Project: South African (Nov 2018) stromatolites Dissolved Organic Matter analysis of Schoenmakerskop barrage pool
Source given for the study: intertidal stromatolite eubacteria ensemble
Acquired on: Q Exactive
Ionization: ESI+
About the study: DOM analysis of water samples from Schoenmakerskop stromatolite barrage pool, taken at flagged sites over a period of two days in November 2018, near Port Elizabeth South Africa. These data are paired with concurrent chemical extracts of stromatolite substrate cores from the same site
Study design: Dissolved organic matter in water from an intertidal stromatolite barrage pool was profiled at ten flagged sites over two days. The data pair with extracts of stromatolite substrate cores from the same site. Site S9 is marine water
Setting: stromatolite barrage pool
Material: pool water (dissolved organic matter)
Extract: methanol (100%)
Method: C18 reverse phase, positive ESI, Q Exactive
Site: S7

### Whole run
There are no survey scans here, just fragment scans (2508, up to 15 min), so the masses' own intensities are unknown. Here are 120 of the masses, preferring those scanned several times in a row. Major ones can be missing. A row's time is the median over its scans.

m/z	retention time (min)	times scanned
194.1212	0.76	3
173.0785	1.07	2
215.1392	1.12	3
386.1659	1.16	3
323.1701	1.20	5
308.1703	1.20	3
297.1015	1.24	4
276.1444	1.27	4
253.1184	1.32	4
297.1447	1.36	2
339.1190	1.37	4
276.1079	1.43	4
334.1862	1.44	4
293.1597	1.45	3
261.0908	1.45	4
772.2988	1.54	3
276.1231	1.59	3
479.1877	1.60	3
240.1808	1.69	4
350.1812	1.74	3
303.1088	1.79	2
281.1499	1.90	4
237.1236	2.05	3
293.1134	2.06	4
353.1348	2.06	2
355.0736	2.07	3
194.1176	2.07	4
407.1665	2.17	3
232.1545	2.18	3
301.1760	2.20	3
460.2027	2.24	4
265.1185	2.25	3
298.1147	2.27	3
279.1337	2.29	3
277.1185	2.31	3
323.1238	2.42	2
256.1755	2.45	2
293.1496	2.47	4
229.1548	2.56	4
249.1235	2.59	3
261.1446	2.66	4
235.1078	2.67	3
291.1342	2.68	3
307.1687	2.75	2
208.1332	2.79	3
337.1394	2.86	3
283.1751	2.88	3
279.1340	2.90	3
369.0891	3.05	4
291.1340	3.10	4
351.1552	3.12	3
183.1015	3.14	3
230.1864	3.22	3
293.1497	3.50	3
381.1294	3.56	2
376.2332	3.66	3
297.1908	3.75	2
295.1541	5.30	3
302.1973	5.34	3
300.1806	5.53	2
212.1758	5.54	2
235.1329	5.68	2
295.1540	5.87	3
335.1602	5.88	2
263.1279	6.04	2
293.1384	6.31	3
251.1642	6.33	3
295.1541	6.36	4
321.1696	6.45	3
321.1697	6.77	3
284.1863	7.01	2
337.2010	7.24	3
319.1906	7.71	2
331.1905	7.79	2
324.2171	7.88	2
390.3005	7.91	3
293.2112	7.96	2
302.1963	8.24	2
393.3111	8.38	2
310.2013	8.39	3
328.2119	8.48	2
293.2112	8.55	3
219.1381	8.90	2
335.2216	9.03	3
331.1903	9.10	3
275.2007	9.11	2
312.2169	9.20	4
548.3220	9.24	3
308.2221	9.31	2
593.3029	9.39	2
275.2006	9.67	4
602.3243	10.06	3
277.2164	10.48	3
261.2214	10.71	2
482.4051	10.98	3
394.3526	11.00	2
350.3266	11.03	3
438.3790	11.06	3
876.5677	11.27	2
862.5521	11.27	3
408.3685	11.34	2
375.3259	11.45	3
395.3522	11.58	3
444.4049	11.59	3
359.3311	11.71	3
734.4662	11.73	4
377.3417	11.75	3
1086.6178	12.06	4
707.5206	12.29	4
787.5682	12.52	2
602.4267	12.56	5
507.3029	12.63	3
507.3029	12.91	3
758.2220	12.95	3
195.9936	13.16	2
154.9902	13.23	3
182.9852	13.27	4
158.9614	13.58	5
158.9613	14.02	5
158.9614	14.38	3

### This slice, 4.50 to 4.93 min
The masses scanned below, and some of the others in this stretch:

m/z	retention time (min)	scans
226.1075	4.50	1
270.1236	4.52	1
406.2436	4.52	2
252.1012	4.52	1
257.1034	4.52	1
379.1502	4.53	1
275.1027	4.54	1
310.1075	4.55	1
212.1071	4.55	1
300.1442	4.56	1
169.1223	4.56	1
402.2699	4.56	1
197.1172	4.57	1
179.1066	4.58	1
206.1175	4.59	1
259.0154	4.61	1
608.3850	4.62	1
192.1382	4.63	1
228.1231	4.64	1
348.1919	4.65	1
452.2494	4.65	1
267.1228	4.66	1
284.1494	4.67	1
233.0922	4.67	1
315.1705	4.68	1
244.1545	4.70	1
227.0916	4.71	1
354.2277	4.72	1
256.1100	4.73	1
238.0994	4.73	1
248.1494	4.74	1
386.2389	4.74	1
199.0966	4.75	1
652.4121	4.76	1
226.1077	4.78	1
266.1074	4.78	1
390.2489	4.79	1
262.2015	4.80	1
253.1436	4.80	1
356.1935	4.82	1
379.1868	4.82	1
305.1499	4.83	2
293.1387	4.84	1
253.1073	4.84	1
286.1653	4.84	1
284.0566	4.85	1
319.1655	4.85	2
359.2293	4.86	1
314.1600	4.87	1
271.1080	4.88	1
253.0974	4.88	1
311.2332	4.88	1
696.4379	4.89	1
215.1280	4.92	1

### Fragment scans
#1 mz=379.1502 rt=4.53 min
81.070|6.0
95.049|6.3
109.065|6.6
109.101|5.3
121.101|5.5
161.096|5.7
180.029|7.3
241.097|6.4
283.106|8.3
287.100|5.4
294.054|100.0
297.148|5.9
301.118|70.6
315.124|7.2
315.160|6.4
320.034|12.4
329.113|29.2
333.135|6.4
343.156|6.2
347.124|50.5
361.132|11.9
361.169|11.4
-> Composition C18H23N2O7+; not identified further. Another ion of the same compound would help confirm this.
Assigned peaks: m/z 347.124 C17H19N2O6+ loss of CH4O; m/z 329.113 C17H17N2O5+; m/z 301.118 C16H17N2O4+ loss of C2H6O3; m/z 241.097 C14H13N2O2+ loss of C4H10O5; m/z 180.029 C8H6NO4+ loss of C10H17NO3; m/z 161.096 C11H13O+; m/z 109.101 C8H13+; m/z 109.065 C7H9O+; m/z 95.049 C6H7O+; m/z 81.070 C6H9+

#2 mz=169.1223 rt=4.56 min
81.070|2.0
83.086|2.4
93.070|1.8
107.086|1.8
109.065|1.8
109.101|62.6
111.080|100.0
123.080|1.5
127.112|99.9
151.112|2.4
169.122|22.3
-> Composition C10H17O2+; not identified further.
Assigned peaks: m/z 169.122 precursor; m/z 127.112 C8H15O+ loss of C2H2O; m/z 111.080 C7H11O+ loss of C3H6O; m/z 109.101 C8H13+ loss of C2H4O2

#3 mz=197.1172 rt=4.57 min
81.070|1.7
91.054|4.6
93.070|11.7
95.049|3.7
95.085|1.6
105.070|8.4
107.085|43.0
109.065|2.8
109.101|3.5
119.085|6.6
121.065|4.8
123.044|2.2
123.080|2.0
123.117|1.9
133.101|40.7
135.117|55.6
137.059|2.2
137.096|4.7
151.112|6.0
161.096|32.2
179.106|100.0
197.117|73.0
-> Neutral formula C11H16O3 ([M+H]+); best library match Loliolide, SMILES CC1(C)CC(O)CC2(C)OC(=O)C=C12. Belongs to Benzofurans.
Assigned peaks: m/z 197.117 precursor; m/z 179.106 C11H15O2+ loss of H2O; m/z 161.096 C11H13O+ loss of 2 H2O; m/z 151.112 C10H15O+ loss of CH2O2; m/z 137.096 C9H13O+ loss of C2H4O2; m/z 137.059 C8H9O2+ loss of C3H8O; m/z 135.117 C10H15+ loss of CH2O3; m/z 123.117 C9H15+ loss of C2H2O3; m/z 123.044 C7H7O2+ loss of C4H10O; m/z 121.065 C8H9O+ loss of C3H8O2; m/z 119.085 C9H11+ loss of C2H6O3; m/z 109.101 C8H13+ loss of C3H4O3; m/z 109.065 C7H9O+ loss of C4H8O2; m/z 107.085 C8H11+ loss of C3H6O3; m/z 105.070 C8H9+ loss of C3H8O3; m/z 95.085 C7H11+ loss of C4H6O3; m/z 95.049 C6H7O+ loss of C5H10O2; m/z 93.070 C7H9+ loss of C4H8O3; m/z 91.054 C7H7+ loss of C4H10O3; m/z 81.070 C6H9+ loss of C5H8O3

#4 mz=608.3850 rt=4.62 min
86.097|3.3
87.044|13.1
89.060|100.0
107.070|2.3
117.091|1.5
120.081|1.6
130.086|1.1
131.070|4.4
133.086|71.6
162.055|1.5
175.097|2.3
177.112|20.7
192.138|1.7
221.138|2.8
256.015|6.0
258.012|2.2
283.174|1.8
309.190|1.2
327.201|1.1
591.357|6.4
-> Tentative: HO-PEG13-OH (C26H54O14, [M+NH4]+), OCCOCCOCCOCCOCCOCCOCCOCCOCCOCCOCCOCCOCCO, or a close isomer.
Assigned peaks: m/z 221.138 C10H21O5+; m/z 177.112 C8H17O4+; m/z 117.091 C6H13O2+; m/z 89.060 C4H9O2+; m/z 87.044 C4H7O2+

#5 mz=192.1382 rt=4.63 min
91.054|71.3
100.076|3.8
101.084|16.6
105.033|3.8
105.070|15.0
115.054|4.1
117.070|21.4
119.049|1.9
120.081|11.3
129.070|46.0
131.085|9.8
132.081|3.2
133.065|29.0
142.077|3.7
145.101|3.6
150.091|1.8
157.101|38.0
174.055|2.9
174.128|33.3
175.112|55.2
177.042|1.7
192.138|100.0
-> Composition C12H18NO+; not identified further.
Assigned peaks: m/z 192.138 precursor; m/z 175.112 C12H15O+ loss of NH3; m/z 174.128 C12H16N+ loss of H2O; m/z 157.101 C12H13+ loss of H2O + NH3; m/z 133.065 C9H9O+ loss of C3H9N; m/z 132.081 C9H10N+ loss of C3H8O; m/z 131.085 C10H11+ loss of C2H7NO; m/z 129.070 C10H9+; m/z 120.081 C8H10N+ loss of C4H8O; m/z 117.070 C9H9+ loss of C3H9NO; m/z 115.054 C9H7+; m/z 105.070 C8H9+ loss of C4H9NO; m/z 105.033 C7H5O+ loss of C5H13N; m/z 100.076 C5H10NO+ loss of C7H8; m/z 91.054 C7H7+ loss of C5H11NO

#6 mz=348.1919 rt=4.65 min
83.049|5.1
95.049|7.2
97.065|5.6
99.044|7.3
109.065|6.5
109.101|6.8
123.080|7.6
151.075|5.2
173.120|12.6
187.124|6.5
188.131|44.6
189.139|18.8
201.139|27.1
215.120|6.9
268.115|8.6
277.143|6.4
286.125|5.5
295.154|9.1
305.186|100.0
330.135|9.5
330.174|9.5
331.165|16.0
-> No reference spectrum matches. Candidate ion formulas, none certain: C18H26N3O4+ 0.89. If right, neutral C18H25N3O4, [M+H]+. Under C18H26N3O4+: assigned ions: 331.165 C18H23N2O4+, 305.186 C17H25N2O3+, 277.143 C16H21O4+, 201.139 C13H17N2+, 189.139 C12H17N2+, 187.124 C12H15N2+, 151.075 C9H11O2+, 109.101 C8H13+, 109.065 C7H9O+, 99.044 C5H7O2+, 97.065 C6H9O+, 95.049 C6H7O+, 83.049 C5H7O+. Losses from the precursor: NH3 to 331.165, HNCO to 305.186.

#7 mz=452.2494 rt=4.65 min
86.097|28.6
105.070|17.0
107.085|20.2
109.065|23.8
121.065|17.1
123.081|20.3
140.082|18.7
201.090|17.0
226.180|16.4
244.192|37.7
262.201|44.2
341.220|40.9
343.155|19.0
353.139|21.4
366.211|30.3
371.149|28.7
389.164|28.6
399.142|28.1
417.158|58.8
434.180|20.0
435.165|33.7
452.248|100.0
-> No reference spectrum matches. No confident formula. By mass alone: 140.082 C6H10N3O+, 121.065 C8H9O+, 109.065 C7H9O+, 107.085 C8H11+, 105.070 C8H9+, 86.097 C5H12N+. Commonly read as 86.097 (leucine or isoleucine immonium), though other structures fit.

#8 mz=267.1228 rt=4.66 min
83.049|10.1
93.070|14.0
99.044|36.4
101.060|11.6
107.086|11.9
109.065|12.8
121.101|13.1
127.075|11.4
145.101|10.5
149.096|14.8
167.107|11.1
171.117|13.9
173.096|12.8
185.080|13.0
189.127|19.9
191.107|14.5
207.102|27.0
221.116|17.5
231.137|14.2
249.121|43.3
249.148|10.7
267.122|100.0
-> Composition C14H19O5+; not identified further.
Assigned peaks: m/z 267.122 precursor; m/z 207.102 C12H15O3+ loss of C2H4O2; m/z 191.107 C12H15O2+ loss of C2H4O3; m/z 189.127 C13H17O+ loss of CH2O4; m/z 185.080 C9H13O4+ loss of C5H6O; m/z 173.096 C12H13O+ loss of C2H6O4; m/z 171.117 C13H15+ loss of CH4O5; m/z 167.107 C10H15O2+ loss of C4H4O3; m/z 149.096 C10H13O+ loss of C4H6O4; m/z 127.075 C7H11O2+ loss of C7H8O3; m/z 109.065 C7H9O+ loss of C7H10O4; m/z 107.086 C8H11+ loss of C6H8O5; m/z 101.060 C5H9O2+ loss of C9H10O3; m/z 99.044 C5H7O2+ loss of C9H12O3; m/z 93.070 C7H9+ loss of C7H10O5; m/z 83.049 C5H7O+ loss of C9H12O4

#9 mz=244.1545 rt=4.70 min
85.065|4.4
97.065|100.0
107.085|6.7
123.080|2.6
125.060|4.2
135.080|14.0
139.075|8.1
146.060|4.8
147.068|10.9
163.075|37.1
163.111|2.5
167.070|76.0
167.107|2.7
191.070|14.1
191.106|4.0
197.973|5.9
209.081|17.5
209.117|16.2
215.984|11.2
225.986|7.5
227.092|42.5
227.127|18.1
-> C12H22NO4+; most likely C12H18O4 as [M+NH4]+. No structure assigned.
Assigned peaks: m/z 227.127 C12H19O4+ loss of NH3; m/z 209.117 C12H17O3+ loss of H2O + NH3; m/z 167.070 C9H11O3+; m/z 163.075 C10H11O2+; m/z 139.075 C8H11O2+ loss of C4H11NO2; m/z 125.060 C7H9O2+ loss of C5H13NO2; m/z 107.085 C8H11+ loss of C4H11NO4; m/z 97.065 C6H9O+ loss of C6H13NO3; m/z 85.065 C5H9O+ loss of C7H13NO3

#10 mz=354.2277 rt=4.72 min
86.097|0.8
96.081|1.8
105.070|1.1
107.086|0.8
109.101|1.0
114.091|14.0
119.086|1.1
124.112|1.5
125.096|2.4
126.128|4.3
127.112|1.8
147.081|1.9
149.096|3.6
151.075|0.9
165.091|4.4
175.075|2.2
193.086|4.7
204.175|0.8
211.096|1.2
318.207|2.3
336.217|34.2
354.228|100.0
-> C19H32NO5+; most likely C19H31NO5 as [M+H]+. No structure assigned.
Assigned peaks: m/z 354.228 precursor; m/z 336.217 C19H30NO4+ loss of H2O; m/z 318.207 C19H28NO3+ loss of 2 H2O; m/z 193.086 C11H13O3+ loss of C8H19NO2; m/z 175.075 C11H11O2+; m/z 165.091 C10H13O2+ loss of C9H19NO3; m/z 149.096 C10H13O+; m/z 147.081 C10H11O+; m/z 127.112 C8H15O+; m/z 126.128 C8H16N+; m/z 125.096 C8H13O+; m/z 124.112 C8H14N+; m/z 114.091 C6H12NO+; m/z 96.081 C6H10N+

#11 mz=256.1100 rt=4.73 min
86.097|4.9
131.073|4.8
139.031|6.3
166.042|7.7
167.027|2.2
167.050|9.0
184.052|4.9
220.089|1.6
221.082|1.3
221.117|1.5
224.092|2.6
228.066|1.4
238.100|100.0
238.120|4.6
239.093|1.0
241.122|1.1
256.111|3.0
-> [M+H]+, C13H18ClNO2, CC1NC(C)(C)COC1(O)c1cccc(Cl)c1, Radafaxine [level 2] Could also be hydroxybupropion (CC(NC(C)(C)CO)C(=O)c1cccc(Cl)c1). Belongs to Organoheterocyclic compounds > Oxazinanes.
Assigned peaks: m/z 256.111 precursor; m/z 238.100 C13H17ClNO+ loss of H2O; m/z 220.089 C13H15ClN+ loss of 2 H2O; m/z 184.052 C9H11ClNO+ loss of C4H8O; m/z 166.042 C9H9ClN+ loss of C4H10O2; m/z 139.031 C8H8Cl+ loss of C5H11NO2

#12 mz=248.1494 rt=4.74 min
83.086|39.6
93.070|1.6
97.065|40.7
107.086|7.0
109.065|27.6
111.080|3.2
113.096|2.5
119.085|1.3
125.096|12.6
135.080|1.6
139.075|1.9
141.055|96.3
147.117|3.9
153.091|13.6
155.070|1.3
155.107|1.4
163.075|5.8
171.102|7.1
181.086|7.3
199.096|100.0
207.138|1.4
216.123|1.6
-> C11H22NO5+; most likely C11H18O5 as [M+NH4]+. No structure assigned.
Assigned peaks: m/z 199.096 C10H15O4+; m/z 181.086 C10H13O3+; m/z 171.102 C9H15O3+ loss of C2H7NO2; m/z 163.075 C10H11O2+; m/z 153.091 C9H13O2+; m/z 125.096 C8H13O+ loss of C3H9NO4; m/z 109.065 C7H9O+; m/z 107.086 C8H11+; m/z 97.065 C6H9O+ loss of C5H13NO4; m/z 83.086 C6H11+ loss of C5H11NO5

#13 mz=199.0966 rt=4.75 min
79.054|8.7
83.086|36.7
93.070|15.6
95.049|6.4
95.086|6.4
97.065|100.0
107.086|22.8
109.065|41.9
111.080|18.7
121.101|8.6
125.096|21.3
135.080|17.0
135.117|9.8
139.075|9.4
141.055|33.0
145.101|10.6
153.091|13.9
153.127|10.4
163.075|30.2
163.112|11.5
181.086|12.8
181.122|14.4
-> Composition C10H15O4+; not identified further.
Assigned peaks: m/z 181.086 C10H13O3+ loss of H2O; m/z 163.075 C10H11O2+ loss of 2 H2O; m/z 153.091 C9H13O2+ loss of CH2O2; m/z 141.055 C7H9O3+ loss of C3H6O; m/z 139.075 C8H11O2+ loss of C2H4O2; m/z 125.096 C8H13O+ loss of C2H2O3; m/z 111.080 C7H11O+ loss of C3H4O3; m/z 109.065 C7H9O+ loss of C3H6O3; m/z 107.086 C8H11+ loss of C2H4O4; m/z 97.065 C6H9O+ loss of C4H6O3; m/z 95.086 C7H11+ loss of C3H4O4; m/z 95.049 C6H7O+ loss of C4H8O3; m/z 93.070 C7H9+ loss of C3H6O4; m/z 83.086 C6H11+ loss of C4H4O4; m/z 79.054 C6H7+ loss of C4H8O4

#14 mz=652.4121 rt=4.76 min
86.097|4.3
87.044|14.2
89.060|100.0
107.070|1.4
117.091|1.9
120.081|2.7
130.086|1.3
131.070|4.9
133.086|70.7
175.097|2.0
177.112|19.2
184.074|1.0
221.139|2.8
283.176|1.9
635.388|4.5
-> Formula C28H58O15, ion [M+NH4]+. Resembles HO-PEG14-OH (OCCOCCOCCOCCOCCOCCOCCOCCOCCOCCOCCOCCOCCOCCO) but not peak for peak; possibly an isomer.
Assigned peaks: m/z 221.139 C10H21O5+; m/z 177.112 C8H17O4+; m/z 175.097 C8H15O4+; m/z 131.070 C6H11O3+; m/z 117.091 C6H13O2+; m/z 89.060 C4H9O2+; m/z 87.044 C4H7O2+

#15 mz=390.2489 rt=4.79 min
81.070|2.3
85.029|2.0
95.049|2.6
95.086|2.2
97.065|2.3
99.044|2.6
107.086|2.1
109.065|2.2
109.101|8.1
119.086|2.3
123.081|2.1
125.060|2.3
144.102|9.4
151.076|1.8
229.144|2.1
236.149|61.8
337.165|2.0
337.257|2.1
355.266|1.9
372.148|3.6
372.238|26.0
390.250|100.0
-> Best ion formula, uncertain: C19H36NO7+.
Assigned peaks: m/z 390.250 precursor; m/z 372.238 C19H34NO6+ loss of H2O; m/z 236.149 C10H22NO5+ loss of C9H14O2; m/z 144.102 C7H14NO2+; m/z 109.101 C8H13+; m/z 99.044 C5H7O2+; m/z 95.049 C6H7O+

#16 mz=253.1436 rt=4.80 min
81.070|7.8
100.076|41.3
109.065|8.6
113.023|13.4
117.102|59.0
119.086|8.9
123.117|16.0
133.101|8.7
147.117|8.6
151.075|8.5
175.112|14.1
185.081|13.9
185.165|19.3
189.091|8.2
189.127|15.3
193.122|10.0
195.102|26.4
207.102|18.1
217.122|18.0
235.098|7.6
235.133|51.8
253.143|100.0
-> C14H21O4+; most likely C14H20O4 as [M+H]+. No structure assigned.
Assigned peaks: m/z 253.143 precursor; m/z 235.133 C14H19O3+ loss of H2O; m/z 217.122 C14H17O2+ loss of 2 H2O; m/z 207.102 C12H15O3+ loss of C2H6O; m/z 195.102 C11H15O3+ loss of C3H6O; m/z 193.122 C12H17O2+ loss of C2H4O2; m/z 189.127 C13H17O+ loss of CH2O2 + H2O; m/z 189.091 C12H13O2+; m/z 185.081 C9H13O4+ loss of C5H8; m/z 175.112 C12H15O+ loss of C2H6O3; m/z 151.075 C9H11O2+ loss of C5H10O2; m/z 147.117 C11H15+ loss of C3H6O4; m/z 123.117 C9H15+ loss of C5H6O4; m/z 119.086 C9H11+ loss of C5H10O4; m/z 113.023 C5H5O3+ loss of C9H16O; m/z 109.065 C7H9O+ loss of C7H12O3; m/z 81.070 C6H9+ loss of C8H12O4

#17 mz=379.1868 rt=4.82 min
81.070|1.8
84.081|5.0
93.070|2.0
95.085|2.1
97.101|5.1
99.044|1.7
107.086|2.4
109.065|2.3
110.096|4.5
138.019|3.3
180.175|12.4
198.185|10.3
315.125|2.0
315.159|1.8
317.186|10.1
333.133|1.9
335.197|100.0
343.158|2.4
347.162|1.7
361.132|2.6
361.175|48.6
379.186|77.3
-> Best ion formula, uncertain: C19H27N2O6+.
Assigned peaks: m/z 379.186 precursor; m/z 361.175 C19H25N2O5+ loss of H2O; m/z 335.197 C18H27N2O4+ loss of CO2; m/z 317.186 C18H25N2O3+ loss of CH2O3; m/z 180.175 C12H22N+ loss of C7H5NO6; m/z 110.096 C7H12N+; m/z 97.101 C7H13+; m/z 84.081 C5H10N+

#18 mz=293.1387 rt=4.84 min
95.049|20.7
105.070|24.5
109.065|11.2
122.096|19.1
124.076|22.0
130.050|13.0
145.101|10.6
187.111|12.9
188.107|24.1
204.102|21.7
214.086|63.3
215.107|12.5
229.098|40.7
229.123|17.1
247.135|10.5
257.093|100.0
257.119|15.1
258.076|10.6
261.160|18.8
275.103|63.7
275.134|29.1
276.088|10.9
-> Best ion formula, uncertain: C16H21O5+. Another ion of the same compound would help confirm this. Some main peaks are unassigned, so the spectrum may be mixed.

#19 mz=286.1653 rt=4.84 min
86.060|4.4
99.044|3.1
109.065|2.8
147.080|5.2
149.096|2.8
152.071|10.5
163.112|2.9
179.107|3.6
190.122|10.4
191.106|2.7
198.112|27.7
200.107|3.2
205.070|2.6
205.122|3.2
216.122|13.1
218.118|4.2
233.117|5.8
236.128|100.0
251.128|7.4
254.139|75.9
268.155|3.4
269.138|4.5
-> Composition C14H24NO5+; not identified further.
Assigned peaks: m/z 269.138 C14H21O5+ loss of NH3; m/z 254.139 C13H20NO4+ loss of CH4O; m/z 251.128 C14H19O4+ loss of H2O + NH3; m/z 236.128 C13H18NO3+; m/z 233.117 C14H17O3+ loss of 2 H2O + NH3; m/z 218.118 C13H16NO2+; m/z 216.122 C10H18NO4+ loss of C4H6O; m/z 198.112 C10H16NO3+ loss of C4H8O2; m/z 190.122 C12H16NO+; m/z 152.071 C8H10NO2+ loss of C6H14O3; m/z 147.080 C10H11O+; m/z 86.060 C4H8NO+

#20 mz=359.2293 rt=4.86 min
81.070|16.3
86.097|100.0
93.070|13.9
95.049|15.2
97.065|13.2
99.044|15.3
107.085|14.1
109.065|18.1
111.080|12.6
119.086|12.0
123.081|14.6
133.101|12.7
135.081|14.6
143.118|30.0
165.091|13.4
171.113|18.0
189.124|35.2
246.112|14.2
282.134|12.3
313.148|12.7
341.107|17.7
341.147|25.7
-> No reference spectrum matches. Candidate ion formulas, none certain: C16H31N4O5+ 0.17. By mass alone: 171.113 C8H15N2O2+, 143.118 C7H15N2O+, 119.086 C9H11+, 111.080 C7H11O+, 109.065 C7H9O+, 107.085 C8H11+, 99.044 C5H7O2+, 97.065 C6H9O+, 95.049 C6H7O+, 93.070 C7H9+, 86.097 C5H12N+, 81.070 C6H9+. Commonly read as 86.097 (leucine or isoleucine immonium), though other structures fit.

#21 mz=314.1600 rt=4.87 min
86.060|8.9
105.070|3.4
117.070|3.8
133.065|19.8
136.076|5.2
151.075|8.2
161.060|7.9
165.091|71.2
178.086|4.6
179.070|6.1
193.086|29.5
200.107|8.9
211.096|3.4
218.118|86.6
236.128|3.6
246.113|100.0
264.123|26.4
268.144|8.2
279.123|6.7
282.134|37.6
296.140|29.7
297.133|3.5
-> Composition C15H24NO6+; not identified further.
Assigned peaks: m/z 282.134 C14H20NO5+ loss of CH4O; m/z 279.123 C15H19O5+ loss of H2O + NH3; m/z 264.123 C14H18NO4+; m/z 246.113 C14H16NO3+; m/z 218.118 C13H16NO2+; m/z 200.107 C13H14NO+; m/z 193.086 C11H13O3+ loss of C4H11NO3; m/z 179.070 C10H11O3+ loss of C5H13NO3; m/z 178.086 C10H12NO2+ loss of C5H12O4; m/z 165.091 C10H13O2+ loss of C5H11NO4; m/z 161.060 C10H9O2+; m/z 151.075 C9H11O2+ loss of C6H13NO4; m/z 136.076 C8H10NO+ loss of C7H14O5; m/z 133.065 C9H9O+ loss of C6H15NO5; m/z 86.060 C4H8NO+

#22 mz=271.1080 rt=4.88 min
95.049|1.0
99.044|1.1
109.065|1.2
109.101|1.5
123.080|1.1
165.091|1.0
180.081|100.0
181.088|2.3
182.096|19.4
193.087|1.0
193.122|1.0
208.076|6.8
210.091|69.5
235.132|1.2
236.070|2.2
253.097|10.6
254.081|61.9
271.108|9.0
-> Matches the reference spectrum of 10,11-Dihydro-10,11-dihydroxycarbamazepine. Formula C15H14N2O3, ion [M+H]+, structure O=C(N)N1c2ccccc2C(O)C(O)c2ccccc21. Compound class: Organoheterocyclic compounds > Benzazepines.
Assigned peaks: m/z 271.108 precursor; m/z 254.081 C15H12NO3+ loss of NH3; m/z 253.097 C15H13N2O2+ loss of H2O; m/z 236.070 C15H10NO2+ loss of H2O + NH3; m/z 210.091 C14H12NO+ loss of CH3NO2; m/z 208.076 C14H10NO+ loss of CH5NO2; m/z 182.096 C13H12N+ loss of C2H3NO3; m/z 180.081 C13H10N+ loss of C2H5NO3

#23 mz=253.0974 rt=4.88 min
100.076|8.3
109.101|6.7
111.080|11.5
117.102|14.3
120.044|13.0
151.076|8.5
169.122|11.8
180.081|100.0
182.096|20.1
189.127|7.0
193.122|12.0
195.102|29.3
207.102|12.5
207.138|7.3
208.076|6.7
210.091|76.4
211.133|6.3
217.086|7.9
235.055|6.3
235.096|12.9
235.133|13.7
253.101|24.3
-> Appears at about the same time as scan 22, and together they fit one molecule, C15H14N2O3, as [M+H]+ there and [M+H-H2O]+ here. The ion is then C15H13N2O2+.
Structure candidates for C15H12N2O2 [M+H]+, most likely first: Oxcarbazepine, NC(=O)N1c2ccccc2CC(=O)c2ccccc21 21%; Carbamazepine-10,11-epoxide, NC(=O)N1c2ccccc2C2OC2c2ccccc21 7%; NC(=O)N1C2=CC3OC3C=C2C=Cc2ccccc21 5%; something else 67%
Assigned peaks: m/z 210.091 C14H12NO+ loss of HNCO; m/z 208.076 C14H10NO+ loss of CH3NO; m/z 182.096 C13H12N+ loss of C2HNO2; m/z 180.081 C13H10N+ loss of C2H3NO2; m/z 120.044 C7H6NO+ loss of C8H7NO

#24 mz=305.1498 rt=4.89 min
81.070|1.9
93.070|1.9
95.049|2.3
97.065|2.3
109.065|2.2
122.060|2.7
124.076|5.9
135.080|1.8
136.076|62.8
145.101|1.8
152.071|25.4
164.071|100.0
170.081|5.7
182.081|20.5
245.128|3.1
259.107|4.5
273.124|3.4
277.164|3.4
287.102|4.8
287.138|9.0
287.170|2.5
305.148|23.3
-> Composition C16H21N2O4+; not identified further.
Assigned peaks: m/z 305.148 precursor; m/z 287.138 C16H19N2O3+ loss of H2O; m/z 259.107 C14H15N2O3+ loss of C2H6O; m/z 182.081 C9H12NO3+ loss of C7H9NO; m/z 170.081 C8H12NO3+ loss of C8H9NO; m/z 164.071 C9H10NO2+ loss of C7H11NO2; m/z 152.071 C8H10NO2+ loss of C8H11NO2; m/z 136.076 C8H10NO+ loss of C8H11NO3; m/z 124.076 C7H10NO+ loss of C9H11NO3

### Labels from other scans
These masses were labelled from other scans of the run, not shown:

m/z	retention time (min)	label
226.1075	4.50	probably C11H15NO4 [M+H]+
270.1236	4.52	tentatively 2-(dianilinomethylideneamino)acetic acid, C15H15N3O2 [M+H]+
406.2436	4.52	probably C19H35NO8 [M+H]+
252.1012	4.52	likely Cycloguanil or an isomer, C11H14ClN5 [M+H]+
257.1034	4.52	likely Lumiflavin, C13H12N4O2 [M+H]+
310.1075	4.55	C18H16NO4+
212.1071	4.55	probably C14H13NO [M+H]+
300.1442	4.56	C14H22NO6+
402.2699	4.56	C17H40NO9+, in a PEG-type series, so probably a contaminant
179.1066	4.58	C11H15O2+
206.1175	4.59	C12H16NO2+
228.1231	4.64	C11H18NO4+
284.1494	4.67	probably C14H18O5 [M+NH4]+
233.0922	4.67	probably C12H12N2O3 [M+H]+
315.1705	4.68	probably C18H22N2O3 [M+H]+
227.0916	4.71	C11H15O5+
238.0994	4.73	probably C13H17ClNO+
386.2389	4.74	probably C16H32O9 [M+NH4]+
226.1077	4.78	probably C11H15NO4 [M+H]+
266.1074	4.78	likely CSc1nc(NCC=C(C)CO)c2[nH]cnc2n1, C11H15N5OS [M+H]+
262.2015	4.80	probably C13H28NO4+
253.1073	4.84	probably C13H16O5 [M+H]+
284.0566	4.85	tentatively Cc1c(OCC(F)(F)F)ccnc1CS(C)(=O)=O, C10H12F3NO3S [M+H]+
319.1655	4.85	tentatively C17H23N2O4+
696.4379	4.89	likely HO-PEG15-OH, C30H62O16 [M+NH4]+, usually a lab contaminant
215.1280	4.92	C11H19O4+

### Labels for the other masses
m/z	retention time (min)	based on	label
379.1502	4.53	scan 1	probably C18H23N2O7+
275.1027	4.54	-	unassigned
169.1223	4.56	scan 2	C10H17O2+
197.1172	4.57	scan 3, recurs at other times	putatively Loliolide, C11H16O3 [M+H]+ (perhaps background, or a peak's tail)
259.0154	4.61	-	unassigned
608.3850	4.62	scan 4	tentatively HO-PEG13-OH or an isomer, C26H54O14 [M+NH4]+, usually a lab contaminant
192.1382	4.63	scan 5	C12H18NO+
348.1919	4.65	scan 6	unassigned
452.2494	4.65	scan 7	unassigned
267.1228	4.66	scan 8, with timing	probably [M+H]+ of the molecule that gives 284.1494 (C14H18O5)
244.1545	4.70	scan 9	probably C12H18O4 [M+NH4]+
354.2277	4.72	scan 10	probably C19H31NO5 [M+H]+
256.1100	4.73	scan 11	putatively Radafaxine or an isomer, C13H18ClNO2 [M+H]+
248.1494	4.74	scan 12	probably C11H18O5 [M+NH4]+
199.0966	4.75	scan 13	C10H15O4+
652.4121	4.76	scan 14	tentatively HO-PEG14-OH or an isomer, C28H58O15 [M+NH4]+, usually a lab contaminant
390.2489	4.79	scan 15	tentatively C19H36NO7+
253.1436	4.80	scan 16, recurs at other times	probably C14H20O4 [M+H]+ (perhaps background, or a peak's tail)
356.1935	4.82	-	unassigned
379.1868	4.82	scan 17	tentatively C19H27N2O6+
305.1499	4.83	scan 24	C16H21N2O4+
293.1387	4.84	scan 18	tentatively C16H21O5+ (the spectrum may be mixed)
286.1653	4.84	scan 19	C14H24NO5+
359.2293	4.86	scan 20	unassigned
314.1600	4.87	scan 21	C15H24NO6+
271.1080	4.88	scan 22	putatively 10,11-Dihydro-10,11-dihydroxycarbamazepine, C15H14N2O3 [M+H]+
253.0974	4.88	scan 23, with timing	probably [M+H-H2O]+ of the molecule that gives 271.1080 (putatively 10,11-Dihydro-10,11-dihydroxycarbamazepine)
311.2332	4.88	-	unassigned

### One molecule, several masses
- At 4.67 min, 2 masses probably come from one molecule, C14H18O5: 284.1494 [M+NH4]+ and 267.1228 [M+H]+.
- At 4.88 min, 2 masses probably come from one molecule, putatively 10,11-Dihydro-10,11-dihydroxycarbamazepine (C15H14N2O3): 271.1080 [M+H]+ and 253.0974 [M+H-H2O]+.